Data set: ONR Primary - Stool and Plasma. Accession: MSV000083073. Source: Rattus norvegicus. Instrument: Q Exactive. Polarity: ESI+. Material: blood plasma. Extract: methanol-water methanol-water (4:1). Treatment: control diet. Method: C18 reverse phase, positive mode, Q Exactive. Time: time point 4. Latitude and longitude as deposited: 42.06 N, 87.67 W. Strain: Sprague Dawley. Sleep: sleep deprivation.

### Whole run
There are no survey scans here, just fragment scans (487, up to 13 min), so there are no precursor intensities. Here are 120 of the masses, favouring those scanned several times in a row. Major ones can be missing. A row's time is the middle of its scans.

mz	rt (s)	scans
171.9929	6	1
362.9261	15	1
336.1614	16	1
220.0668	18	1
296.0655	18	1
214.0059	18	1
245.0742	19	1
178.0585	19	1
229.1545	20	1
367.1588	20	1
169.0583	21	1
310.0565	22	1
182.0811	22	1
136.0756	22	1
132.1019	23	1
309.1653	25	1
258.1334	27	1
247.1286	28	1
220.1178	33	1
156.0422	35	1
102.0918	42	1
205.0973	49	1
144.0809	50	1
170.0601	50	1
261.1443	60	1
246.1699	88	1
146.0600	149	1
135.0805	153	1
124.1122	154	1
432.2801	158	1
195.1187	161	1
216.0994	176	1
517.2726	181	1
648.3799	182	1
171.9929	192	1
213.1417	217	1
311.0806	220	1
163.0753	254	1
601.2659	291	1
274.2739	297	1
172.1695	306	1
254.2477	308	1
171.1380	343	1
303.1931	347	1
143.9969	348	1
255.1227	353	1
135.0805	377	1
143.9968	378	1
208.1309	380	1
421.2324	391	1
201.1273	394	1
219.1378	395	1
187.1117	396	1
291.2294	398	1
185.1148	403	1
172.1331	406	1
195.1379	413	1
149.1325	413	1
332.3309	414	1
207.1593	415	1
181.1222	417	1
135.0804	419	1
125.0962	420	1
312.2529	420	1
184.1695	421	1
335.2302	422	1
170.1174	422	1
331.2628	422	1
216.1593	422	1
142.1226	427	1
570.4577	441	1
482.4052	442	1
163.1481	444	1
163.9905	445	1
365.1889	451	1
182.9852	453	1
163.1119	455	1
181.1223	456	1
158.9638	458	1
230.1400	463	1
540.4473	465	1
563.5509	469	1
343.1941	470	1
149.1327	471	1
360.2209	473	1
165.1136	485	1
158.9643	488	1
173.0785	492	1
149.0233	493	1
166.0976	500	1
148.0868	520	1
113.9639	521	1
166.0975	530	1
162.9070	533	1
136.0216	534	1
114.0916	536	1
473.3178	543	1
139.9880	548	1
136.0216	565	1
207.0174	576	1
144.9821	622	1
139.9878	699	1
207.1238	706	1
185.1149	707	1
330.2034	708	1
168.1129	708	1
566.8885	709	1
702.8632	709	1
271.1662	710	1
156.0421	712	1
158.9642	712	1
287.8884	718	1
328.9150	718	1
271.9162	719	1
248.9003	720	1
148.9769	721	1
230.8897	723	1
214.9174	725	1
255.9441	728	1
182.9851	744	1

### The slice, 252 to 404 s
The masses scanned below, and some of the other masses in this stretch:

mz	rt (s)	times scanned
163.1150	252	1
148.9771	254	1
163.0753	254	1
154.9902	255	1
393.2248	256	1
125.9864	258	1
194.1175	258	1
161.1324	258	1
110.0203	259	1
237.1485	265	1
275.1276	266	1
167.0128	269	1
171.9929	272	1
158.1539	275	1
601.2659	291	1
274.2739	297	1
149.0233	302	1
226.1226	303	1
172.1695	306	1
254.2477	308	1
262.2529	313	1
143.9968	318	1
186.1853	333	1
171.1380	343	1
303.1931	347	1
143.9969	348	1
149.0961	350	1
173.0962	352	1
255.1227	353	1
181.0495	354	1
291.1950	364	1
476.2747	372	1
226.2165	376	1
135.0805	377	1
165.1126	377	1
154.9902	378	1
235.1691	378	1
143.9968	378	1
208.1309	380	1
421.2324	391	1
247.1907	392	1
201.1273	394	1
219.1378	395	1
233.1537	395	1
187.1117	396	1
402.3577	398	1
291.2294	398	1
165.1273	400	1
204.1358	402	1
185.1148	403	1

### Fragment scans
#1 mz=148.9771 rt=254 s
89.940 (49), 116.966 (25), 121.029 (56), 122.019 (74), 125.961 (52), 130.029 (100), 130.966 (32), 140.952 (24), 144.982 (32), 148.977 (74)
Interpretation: Reads as inorganic or metal-containing ion. A better scan would help confirm this.

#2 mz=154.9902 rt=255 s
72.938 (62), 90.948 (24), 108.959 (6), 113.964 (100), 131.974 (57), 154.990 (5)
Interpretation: Reads as inorganic or metal-containing ion.

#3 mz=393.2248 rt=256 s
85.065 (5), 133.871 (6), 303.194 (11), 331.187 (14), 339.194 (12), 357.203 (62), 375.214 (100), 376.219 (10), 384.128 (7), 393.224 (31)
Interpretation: [M+Na]+ of C20H34O6; best candidate, uncertain: TXB2, CCCCCC(O)C=CC1OC(O)CC(O)C1CC=CCCCC(=O)O. Class: Fatty Acyls.
Candidates for C20H34O6 [M+Na]+, with the chance of each:
- TXB2, CCCCCC(O)C=CC1OC(O)CC(O)C1CC=CCCCC(=O)O: 0.53
- 6-keto-PGF1a, CCCCCC(O)C=CC1C(O)CC(O)C1CC(=O)CCCCC(=O)O: 0.08
- something else: 0.39
Peaks:
- 85.065: C5H9O+
- 303.194: C17H28NaO3+ (loss of C3H6O3)
- 375.214: C20H32NaO5+ (loss of H2O)
- 393.224: C20H34NaO6+ precursor

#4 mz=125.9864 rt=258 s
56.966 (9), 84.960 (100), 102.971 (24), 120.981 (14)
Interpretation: Reads as calcium adduct ion (CaC3H4NO2+).

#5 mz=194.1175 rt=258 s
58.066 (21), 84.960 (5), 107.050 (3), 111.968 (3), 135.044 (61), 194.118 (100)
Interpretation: [M]+ of C11H16NO2; best candidate, uncertain: (4-carboxyphenyl)methyl-trimethylazanium, C[N+](C)(C)Cc1ccc(C(=O)O)cc1.
Candidates for C11H16NO2 [M]+, with the chance of each:
- (4-carboxyphenyl)methyl-trimethylazanium, C[N+](C)(C)Cc1ccc(C(=O)O)cc1: 0.58
- (3-carboxyphenyl)methyl-trimethylazanium, C[N+](C)(C)Cc1cccc(C(=O)O)c1: 0.06
- something else: 0.36
Peaks:
- 58.066: C3H8N+ (loss of C8H8O2)
- 107.050: C7H7O+ (loss of C4H9NO)
- 135.044: C8H7O2+ (loss of C3H9N)
- 194.118: C11H16NO2+ precursor

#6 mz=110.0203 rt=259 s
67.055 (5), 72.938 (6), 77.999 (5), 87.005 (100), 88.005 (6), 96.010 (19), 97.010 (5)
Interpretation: Reads as inorganic or metal-containing ion. A better scan would help confirm this.

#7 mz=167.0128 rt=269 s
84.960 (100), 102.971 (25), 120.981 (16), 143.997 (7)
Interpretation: Reads as inorganic or metal-containing ion.

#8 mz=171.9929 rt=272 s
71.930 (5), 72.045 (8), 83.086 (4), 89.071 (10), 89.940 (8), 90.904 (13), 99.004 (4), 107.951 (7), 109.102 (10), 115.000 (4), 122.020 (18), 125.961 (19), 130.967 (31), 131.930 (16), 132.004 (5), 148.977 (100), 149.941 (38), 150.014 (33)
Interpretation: Reads as inorganic or metal-containing ion.

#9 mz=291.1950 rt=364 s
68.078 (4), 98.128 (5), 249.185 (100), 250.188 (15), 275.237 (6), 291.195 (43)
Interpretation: Composition C18H27O3+; not identified further. A better scan would help confirm this.
Peaks:
- 249.185: C16H25O2+ (loss of C2H2O)
- 291.195: C18H27O3+ precursor

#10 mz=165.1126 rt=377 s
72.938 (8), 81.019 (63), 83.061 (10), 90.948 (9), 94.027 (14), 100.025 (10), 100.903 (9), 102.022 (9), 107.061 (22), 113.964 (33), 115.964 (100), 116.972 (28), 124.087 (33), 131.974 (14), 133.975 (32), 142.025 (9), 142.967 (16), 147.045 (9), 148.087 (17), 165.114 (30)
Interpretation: Ion formula probably C8H13N4+. Much of the strong signal is not assigned to this ion.

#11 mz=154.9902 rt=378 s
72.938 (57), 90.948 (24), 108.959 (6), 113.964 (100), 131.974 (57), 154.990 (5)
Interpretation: Reads as inorganic or metal-containing ion.

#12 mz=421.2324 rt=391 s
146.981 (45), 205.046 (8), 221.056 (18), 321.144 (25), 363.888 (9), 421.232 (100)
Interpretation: [M+Na]+ of C18H39O7P; best candidate, uncertain: Tri(butoxyethyl)phosphate, CCCCOCCOP(=O)(OCCOCCCC)OCCOCCCC. Class: Organic phosphoric acids and derivatives.
Candidates for C18H39O7P [M+Na]+, with the chance of each:
- Tri(butoxyethyl)phosphate, CCCCOCCOP(=O)(OCCOCCCC)OCCOCCCC: 0.72
- something else: 0.28
Peaks:
- 146.981: C2H5NaO4P+
- 221.056: C6H15NaO5P+
- 321.144: C12H27NaO6P+ (loss of C6H12O)
- 421.232: C18H39NaO7P+ precursor

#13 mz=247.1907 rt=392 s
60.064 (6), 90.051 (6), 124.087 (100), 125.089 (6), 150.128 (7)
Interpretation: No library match. Formula: undetermined. Small ions: 150.128 C10H16N+, 124.087 C6H10N3+.

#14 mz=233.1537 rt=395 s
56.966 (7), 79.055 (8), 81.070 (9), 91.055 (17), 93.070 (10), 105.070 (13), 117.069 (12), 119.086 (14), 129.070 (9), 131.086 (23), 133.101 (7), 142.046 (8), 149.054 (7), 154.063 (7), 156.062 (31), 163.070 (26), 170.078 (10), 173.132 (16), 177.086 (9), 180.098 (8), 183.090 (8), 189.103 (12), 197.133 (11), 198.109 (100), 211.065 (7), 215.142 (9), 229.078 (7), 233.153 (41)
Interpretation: Composition C15H21O2+; not identified further. Much of the strong signal is not assigned to this ion.

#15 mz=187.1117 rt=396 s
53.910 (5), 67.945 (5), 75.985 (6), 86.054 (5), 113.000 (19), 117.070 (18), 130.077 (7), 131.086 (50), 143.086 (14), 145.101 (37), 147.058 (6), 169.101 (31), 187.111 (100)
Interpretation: Composition C13H15O+; not identified further. A better scan would help confirm this.
Peaks:
- 117.070: C9H9+ (loss of C4H6O)
- 130.077: C10H10+•
- 131.086: C10H11+ (loss of C3H4O)
- 143.086: C11H11+ (loss of C2H4O)
- 145.101: C11H13+ (loss of C2H2O)
- 169.101: C13H13+ (loss of H2O)
- 187.111: C13H15O+ precursor

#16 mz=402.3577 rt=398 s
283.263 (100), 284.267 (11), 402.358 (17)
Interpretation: Ion formula probably C23H48NO4+.
Peaks:
- 283.263: C18H35O2+ (loss of C5H13NO2)
- 402.358: C23H48NO4+ precursor

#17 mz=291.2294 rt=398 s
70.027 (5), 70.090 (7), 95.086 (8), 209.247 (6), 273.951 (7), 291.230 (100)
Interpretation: Composition C17H32NaO2+; not identified further. This ion alone may not settle the call.

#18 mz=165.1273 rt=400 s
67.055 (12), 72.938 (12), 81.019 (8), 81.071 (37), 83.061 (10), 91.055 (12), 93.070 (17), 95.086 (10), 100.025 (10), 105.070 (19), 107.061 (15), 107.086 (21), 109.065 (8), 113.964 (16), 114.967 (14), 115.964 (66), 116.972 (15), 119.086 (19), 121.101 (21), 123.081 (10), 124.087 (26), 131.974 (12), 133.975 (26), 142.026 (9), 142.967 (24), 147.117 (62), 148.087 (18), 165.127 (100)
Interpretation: Ion formula probably C11H17O+.

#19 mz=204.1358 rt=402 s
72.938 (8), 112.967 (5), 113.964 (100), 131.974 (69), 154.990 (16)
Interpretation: Composition C11H19NNaO+; not identified further. This ion alone may not settle the call. Much of the strong signal is not assigned to this ion.

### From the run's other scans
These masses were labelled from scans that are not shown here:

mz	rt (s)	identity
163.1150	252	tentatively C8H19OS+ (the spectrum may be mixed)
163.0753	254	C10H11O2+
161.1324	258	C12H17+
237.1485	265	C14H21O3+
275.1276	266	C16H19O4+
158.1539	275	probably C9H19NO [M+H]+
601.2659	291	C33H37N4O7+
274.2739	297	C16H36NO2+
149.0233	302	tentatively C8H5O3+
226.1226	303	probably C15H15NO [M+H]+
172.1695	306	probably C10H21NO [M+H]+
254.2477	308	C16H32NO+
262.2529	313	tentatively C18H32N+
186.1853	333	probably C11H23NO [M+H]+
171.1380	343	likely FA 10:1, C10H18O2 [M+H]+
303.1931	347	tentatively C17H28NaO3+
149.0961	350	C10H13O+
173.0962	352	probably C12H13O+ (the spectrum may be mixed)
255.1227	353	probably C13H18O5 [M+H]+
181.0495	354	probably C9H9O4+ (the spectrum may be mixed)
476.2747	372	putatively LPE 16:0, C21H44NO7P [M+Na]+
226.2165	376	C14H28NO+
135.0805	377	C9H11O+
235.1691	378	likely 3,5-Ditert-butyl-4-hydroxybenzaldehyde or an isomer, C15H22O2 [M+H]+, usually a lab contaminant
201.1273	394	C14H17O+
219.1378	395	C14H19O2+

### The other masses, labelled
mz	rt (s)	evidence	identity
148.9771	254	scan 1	probably an inorganic or metal-containing ion
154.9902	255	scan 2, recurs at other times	probably an inorganic or metal-containing ion (perhaps background, or a peak's tail)
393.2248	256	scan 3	tentatively TXB2, C20H34O6 [M+Na]+
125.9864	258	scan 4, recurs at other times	probably a calcium adduct ion (perhaps background, or a peak's tail)
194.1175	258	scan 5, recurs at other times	tentatively (4-carboxyphenyl)methyl-trimethylazanium, C11H16NO2 [M]+, usually a lab contaminant (perhaps background, or a peak's tail)
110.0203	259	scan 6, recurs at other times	probably an inorganic or metal-containing ion (perhaps background, or a peak's tail)
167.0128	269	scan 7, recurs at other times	probably an inorganic or metal-containing ion (perhaps background, or a peak's tail)
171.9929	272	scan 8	probably an inorganic or metal-containing ion
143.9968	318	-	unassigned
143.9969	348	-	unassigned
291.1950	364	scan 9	probably C18H27O3+
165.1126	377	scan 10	tentatively C8H13N4+ (the spectrum may be mixed)
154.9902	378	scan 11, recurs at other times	probably an inorganic or metal-containing ion (perhaps background, or a peak's tail)
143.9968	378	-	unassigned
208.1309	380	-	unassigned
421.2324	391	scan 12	tentatively Tri(butoxyethyl)phosphate, C18H39O7P [M+Na]+, usually a lab contaminant
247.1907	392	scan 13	unassigned
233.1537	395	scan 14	probably C15H21O2+ (the spectrum may be mixed)
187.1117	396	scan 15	probably C13H15O+
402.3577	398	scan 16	tentatively C23H48NO4+
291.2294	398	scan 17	probably C17H32NaO2+
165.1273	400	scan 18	tentatively C11H17O+
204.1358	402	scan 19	probably C11H19NNaO+ (the spectrum may be mixed)
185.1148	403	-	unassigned